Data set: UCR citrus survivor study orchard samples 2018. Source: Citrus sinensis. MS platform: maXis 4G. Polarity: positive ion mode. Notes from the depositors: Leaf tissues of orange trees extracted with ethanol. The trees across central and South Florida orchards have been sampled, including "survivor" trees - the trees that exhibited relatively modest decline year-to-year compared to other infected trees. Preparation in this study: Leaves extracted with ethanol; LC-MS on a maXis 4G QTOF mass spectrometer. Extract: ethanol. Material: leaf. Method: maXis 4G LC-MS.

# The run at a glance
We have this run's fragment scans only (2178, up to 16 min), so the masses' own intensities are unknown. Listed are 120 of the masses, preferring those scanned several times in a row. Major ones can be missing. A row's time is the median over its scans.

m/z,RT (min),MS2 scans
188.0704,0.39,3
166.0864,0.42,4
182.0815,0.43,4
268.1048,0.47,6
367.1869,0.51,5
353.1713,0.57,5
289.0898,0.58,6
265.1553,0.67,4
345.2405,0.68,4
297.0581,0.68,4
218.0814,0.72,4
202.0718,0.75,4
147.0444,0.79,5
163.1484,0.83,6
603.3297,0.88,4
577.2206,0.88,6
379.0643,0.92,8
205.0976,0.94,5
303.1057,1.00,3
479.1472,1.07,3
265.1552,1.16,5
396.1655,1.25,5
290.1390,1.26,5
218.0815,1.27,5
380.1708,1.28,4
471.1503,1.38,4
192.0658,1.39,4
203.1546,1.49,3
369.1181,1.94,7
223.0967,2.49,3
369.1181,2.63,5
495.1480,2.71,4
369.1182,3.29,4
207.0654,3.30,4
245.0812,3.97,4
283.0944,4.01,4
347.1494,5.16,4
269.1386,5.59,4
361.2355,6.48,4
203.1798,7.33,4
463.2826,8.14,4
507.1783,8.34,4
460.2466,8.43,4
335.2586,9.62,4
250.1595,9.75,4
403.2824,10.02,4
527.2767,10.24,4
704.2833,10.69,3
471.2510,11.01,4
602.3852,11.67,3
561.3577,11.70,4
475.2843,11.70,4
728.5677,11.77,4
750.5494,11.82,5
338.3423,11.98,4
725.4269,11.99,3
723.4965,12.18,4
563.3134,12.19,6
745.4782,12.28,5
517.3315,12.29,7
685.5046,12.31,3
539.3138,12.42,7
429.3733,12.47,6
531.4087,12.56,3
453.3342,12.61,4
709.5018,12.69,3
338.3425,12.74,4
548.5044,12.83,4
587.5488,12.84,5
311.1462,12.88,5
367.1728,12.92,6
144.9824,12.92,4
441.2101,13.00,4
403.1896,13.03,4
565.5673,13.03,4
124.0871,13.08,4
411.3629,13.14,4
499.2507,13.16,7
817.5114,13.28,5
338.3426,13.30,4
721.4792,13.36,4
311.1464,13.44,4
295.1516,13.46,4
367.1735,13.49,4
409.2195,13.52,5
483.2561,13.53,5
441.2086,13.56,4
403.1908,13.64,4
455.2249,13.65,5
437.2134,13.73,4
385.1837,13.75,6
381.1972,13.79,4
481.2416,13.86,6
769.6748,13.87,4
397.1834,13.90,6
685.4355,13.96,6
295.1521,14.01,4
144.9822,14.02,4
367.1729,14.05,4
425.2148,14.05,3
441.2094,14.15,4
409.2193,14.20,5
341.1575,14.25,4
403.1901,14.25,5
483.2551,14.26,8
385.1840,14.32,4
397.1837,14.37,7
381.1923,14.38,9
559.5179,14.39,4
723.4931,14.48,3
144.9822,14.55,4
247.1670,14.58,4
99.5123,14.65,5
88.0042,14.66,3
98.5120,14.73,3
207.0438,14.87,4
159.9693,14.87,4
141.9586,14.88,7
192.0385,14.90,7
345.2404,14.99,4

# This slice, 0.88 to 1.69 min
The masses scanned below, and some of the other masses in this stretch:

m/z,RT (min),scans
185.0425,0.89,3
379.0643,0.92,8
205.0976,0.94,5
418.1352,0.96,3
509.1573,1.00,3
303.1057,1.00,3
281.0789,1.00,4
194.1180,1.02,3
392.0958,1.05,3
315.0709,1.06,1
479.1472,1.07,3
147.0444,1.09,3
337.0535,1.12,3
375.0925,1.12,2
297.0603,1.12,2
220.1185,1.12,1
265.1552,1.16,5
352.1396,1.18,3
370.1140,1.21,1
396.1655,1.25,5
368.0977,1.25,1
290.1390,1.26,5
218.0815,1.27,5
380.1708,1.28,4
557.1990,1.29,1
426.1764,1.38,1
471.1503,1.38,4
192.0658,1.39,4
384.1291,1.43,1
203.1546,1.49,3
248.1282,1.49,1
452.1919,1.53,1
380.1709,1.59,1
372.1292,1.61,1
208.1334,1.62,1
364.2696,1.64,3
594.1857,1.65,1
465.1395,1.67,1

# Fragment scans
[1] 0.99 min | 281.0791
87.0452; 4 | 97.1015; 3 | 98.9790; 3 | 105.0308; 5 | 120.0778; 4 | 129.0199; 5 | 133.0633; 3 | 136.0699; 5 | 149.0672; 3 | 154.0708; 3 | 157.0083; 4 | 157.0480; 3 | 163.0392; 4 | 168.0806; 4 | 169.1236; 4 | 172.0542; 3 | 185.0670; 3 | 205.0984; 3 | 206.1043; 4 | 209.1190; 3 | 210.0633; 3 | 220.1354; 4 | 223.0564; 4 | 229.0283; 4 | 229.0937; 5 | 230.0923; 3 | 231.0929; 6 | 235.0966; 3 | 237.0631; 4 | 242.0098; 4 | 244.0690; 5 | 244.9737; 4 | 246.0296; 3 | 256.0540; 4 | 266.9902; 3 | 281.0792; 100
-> Tentative composition C15H14NaO4+. A better scan would help confirm this.

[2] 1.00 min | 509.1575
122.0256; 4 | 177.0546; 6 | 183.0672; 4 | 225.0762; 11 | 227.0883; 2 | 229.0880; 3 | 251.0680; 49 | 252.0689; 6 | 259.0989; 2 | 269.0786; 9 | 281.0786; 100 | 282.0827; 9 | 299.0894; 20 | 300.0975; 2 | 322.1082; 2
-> No formula scored well. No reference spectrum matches.

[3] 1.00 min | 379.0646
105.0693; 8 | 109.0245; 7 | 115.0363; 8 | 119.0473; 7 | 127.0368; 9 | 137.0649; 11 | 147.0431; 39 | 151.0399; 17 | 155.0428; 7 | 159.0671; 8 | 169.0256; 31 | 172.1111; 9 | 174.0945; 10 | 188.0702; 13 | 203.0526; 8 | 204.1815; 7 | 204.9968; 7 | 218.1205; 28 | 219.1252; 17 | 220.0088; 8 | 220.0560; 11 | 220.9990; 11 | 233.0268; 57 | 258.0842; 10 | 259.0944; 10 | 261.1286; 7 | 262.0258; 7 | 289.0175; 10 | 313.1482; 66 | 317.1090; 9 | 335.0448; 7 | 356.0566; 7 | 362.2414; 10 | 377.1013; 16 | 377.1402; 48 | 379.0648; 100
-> Tentative composition C15H16NaO10+. A better scan would help confirm this.

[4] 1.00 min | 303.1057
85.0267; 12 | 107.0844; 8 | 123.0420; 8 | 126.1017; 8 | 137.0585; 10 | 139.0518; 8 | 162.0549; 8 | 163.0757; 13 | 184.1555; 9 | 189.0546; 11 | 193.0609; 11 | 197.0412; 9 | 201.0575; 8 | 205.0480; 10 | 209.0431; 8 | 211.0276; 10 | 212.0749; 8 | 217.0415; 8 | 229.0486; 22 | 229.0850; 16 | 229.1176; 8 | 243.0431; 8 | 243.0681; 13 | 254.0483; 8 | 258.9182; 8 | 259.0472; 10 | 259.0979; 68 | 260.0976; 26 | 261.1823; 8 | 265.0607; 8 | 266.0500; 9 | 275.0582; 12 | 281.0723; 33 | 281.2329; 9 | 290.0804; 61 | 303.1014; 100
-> Losses from the precursor: C6H12O6 to 123.0420. No formula scored well. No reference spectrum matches.

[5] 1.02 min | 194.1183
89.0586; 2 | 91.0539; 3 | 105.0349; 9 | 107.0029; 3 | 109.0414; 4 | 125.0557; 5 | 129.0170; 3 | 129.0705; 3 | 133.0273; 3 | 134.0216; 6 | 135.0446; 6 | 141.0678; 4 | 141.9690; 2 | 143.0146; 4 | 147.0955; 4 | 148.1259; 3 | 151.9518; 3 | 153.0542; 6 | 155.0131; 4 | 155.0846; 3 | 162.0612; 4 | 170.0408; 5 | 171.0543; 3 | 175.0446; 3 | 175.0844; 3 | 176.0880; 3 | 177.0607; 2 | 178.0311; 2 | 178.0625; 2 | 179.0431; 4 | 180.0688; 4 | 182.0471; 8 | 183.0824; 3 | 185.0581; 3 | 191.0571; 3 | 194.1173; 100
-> Tentative composition C11H16NO2+. A better scan would help confirm this.

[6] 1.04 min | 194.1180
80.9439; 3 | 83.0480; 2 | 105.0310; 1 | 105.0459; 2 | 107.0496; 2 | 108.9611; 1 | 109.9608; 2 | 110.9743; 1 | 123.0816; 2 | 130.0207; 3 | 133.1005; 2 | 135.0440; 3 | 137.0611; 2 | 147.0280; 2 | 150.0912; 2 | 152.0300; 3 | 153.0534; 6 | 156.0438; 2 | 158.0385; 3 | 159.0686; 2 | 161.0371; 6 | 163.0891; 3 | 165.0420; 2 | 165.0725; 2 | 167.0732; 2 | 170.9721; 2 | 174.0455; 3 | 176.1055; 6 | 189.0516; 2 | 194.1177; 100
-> Tentative composition C11H16NO2+.

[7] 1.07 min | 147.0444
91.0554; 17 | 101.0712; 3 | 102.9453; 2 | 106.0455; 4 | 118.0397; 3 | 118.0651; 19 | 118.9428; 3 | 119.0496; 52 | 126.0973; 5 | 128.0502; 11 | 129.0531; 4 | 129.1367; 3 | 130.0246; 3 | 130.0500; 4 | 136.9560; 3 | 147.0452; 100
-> Ion formula C9H7O2+; adduct and structure open. A better scan would help confirm this.
Fragment ions: 119.0496 C8H7O+ loss of CO; 147.0452 C9H7O2+ precursor

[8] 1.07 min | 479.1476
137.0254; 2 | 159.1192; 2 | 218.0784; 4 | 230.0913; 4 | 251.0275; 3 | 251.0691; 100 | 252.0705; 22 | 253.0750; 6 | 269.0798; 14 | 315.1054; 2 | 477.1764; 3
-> Ion formula C28H24NaO6+; adduct and structure open.

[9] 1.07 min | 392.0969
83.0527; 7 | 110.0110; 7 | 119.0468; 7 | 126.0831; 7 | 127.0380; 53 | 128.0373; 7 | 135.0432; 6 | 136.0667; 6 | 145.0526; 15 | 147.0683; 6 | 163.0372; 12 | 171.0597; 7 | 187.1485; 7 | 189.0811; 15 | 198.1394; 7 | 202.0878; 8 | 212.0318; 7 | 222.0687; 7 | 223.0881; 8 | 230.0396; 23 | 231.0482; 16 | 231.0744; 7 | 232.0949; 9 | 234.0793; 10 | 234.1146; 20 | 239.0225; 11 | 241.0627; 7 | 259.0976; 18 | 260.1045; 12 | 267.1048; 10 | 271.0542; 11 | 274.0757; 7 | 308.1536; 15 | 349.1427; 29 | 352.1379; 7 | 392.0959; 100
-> Tentative composition C16H19NNaO9+. A better scan would help confirm this.

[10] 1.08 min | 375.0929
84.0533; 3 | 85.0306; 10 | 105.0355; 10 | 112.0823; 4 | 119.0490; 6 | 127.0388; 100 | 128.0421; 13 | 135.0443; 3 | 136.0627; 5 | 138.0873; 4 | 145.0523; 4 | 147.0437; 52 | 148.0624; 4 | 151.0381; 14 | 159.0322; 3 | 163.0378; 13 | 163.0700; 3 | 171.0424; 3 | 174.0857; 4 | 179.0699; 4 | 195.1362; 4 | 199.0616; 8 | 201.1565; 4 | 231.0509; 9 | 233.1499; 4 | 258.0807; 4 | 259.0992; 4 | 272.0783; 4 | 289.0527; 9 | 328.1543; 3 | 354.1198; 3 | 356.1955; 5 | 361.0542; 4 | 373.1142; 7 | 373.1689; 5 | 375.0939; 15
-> Tentative composition C15H19O11+.
Fragment ions: 119.0490 C8H7O+; 127.0388 C6H7O3+; 147.0437 C9H7O2+; 151.0381 C8H7O3+; 179.0699 C10H11O3+; 231.0509 C9H11O7+; 375.0939 C15H19O11+ precursor

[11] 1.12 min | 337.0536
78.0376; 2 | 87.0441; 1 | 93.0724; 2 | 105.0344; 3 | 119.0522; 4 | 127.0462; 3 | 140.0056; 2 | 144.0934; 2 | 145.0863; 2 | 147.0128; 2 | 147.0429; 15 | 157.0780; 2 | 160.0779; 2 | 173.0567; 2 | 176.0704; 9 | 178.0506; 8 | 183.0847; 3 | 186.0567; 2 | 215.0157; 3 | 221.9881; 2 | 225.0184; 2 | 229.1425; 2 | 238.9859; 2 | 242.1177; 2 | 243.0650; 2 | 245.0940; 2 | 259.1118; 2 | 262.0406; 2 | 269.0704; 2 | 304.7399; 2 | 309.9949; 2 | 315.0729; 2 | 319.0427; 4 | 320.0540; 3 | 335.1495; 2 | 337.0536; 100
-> Tentative composition C13H14NaO9+. A better scan would help confirm this.

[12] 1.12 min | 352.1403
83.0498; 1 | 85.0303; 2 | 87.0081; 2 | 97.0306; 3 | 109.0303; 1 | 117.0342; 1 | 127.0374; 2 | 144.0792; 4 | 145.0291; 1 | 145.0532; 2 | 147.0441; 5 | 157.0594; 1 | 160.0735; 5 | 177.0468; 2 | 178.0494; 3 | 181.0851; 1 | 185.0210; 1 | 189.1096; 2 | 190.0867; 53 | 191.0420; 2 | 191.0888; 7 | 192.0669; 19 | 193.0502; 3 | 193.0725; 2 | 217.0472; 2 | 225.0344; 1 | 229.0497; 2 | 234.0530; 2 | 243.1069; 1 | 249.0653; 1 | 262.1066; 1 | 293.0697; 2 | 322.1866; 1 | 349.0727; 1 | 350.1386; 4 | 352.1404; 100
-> Tentative composition C17H22NO7+. A better scan would help confirm this.
Fragment ions: 147.0441 C9H7O2+; 178.0494 C9H8NO3+; 190.0867 C11H12NO2+; 193.0502 C10H9O4+; 352.1404 C17H22NO7+ precursor

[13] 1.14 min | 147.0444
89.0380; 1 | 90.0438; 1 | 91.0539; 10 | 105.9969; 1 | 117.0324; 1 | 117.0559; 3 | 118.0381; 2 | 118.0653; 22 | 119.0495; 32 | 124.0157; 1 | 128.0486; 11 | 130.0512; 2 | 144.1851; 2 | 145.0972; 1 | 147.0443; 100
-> Ion formula C9H7O2+; adduct and structure open. A better scan would help confirm this.
Fragment ions: 91.0539 C7H7+ loss of C2O2; 119.0495 C8H7O+ loss of CO; 147.0443 C9H7O2+ precursor

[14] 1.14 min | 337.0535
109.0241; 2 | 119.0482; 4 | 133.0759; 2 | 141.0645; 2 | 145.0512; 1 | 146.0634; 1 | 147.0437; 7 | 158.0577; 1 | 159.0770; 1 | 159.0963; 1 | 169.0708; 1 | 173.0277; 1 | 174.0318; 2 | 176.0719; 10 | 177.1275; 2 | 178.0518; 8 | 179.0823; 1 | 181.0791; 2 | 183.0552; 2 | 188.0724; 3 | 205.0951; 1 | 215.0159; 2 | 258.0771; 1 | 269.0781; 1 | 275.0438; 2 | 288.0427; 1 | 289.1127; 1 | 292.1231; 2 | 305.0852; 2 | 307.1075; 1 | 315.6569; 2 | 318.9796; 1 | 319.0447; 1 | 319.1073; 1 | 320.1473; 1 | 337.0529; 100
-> Tentative composition C13H14NaO9+. A better scan would help confirm this.

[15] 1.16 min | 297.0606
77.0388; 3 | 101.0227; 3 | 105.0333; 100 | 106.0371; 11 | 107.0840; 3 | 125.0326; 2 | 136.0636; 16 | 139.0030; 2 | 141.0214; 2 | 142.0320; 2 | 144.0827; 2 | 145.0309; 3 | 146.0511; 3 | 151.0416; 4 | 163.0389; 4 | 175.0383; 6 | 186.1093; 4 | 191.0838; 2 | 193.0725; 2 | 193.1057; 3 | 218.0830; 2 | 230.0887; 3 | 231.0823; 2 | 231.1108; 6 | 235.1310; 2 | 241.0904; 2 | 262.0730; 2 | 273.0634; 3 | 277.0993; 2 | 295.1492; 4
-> Tentative composition C13H13O8+.
Fragment ions: 105.0333 C7H5O+; 163.0389 C9H7O3+; 175.0383 C10H7O3+

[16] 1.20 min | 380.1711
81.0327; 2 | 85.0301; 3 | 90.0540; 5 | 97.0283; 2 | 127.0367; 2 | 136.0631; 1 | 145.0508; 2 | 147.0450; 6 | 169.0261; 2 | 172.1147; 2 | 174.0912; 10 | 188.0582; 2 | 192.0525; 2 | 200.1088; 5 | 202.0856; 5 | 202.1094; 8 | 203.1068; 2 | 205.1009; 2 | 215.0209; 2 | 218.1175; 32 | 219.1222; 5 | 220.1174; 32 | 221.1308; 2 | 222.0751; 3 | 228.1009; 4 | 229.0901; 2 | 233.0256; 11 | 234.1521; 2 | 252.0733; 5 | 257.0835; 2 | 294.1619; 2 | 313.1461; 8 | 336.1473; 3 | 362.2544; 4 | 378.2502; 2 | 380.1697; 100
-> Tentative composition C19H26NO7+. A better scan would help confirm this.
Fragment ions: 81.0327 C5H5O+; 90.0540 C3H8NO2+; 97.0283 C5H5O2+; 147.0450 C9H7O2+; 174.0912 C11H12NO+; 202.0856 C12H12NO2+; 203.1068 C13H15O2+; 205.1009 C16H13+; 218.1175 C13H16NO2+; 220.1174 C9H18NO5+; 222.0751 C11H12NO4+; 228.1009 C14H14NO2+; 380.1697 C19H26NO7+ precursor

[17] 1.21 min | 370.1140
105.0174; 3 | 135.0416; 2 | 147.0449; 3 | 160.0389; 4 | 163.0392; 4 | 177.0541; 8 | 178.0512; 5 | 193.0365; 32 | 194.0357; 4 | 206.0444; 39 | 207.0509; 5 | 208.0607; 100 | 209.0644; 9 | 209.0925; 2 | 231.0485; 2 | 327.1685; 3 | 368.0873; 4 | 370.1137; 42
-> Likely formula C16H19NO9 ([M+H]+, ion C16H20NO9+). A better scan would help confirm this.
Candidates for C16H19NO9 [M+H]+, with the chance of each: O=C(O)CC1(O)C(=O)N(C2OC(CO)C(O)C(O)C2O)c2ccccc21 (0.07); O=C(O)CC1(OC2OC(CO)C(O)C(O)C2O)C(=O)Nc2ccccc21 (0.04); not listed (0.89)
Fragment ions: 177.0541 C10H9O3+; 193.0365 C9H7NO4+•; 206.0444 C10H8NO4+; 207.0509 C7H11O7+; 208.0607 C10H10NO4+; 370.1137 C16H20NO9+ precursor

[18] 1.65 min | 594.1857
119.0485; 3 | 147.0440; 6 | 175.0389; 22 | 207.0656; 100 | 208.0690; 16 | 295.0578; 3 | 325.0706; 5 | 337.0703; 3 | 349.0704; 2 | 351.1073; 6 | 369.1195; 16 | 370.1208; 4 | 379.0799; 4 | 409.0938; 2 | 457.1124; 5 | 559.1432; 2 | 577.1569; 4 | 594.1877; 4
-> Candidate ion formulas, none certain: C31H29N3NaO8+ 0.30; C27H33ClN3O10+ 0.11. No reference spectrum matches.

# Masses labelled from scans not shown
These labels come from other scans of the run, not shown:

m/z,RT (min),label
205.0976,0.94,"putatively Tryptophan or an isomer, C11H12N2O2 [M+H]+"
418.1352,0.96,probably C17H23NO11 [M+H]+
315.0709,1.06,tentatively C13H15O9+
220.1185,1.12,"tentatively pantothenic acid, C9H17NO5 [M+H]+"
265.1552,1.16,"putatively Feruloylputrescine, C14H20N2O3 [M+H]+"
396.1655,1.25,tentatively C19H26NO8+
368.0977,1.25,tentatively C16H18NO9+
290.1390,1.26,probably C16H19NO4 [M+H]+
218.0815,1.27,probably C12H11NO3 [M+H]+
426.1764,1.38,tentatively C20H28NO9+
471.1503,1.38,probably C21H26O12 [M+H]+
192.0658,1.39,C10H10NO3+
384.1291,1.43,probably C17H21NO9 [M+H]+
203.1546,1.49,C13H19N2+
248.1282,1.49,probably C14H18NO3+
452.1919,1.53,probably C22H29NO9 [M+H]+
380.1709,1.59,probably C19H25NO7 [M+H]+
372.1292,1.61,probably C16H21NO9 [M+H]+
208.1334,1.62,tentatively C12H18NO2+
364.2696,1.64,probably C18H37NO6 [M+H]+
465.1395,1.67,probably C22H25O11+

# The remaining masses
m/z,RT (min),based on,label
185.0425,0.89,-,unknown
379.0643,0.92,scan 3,tentatively C15H16NaO10+
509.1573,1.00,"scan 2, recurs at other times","unknown (perhaps background, or a peak's tail)"
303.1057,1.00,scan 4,unknown
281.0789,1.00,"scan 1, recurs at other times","tentatively C15H14NaO4+ (perhaps background, or a peak's tail)"
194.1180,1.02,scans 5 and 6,tentatively C11H16NO2+
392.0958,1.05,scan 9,tentatively C16H19NNaO9+
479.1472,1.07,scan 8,probably C28H24NaO6+
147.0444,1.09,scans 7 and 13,probably C9H7O2+
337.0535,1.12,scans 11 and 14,tentatively C13H14NaO9+
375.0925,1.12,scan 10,tentatively C15H19O11+
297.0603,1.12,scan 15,tentatively C13H13O8+
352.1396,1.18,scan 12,tentatively C17H22NO7+
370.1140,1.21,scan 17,probably C16H19NO9 [M+H]+
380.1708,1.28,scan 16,tentatively C19H26NO7+
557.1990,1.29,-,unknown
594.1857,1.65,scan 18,unknown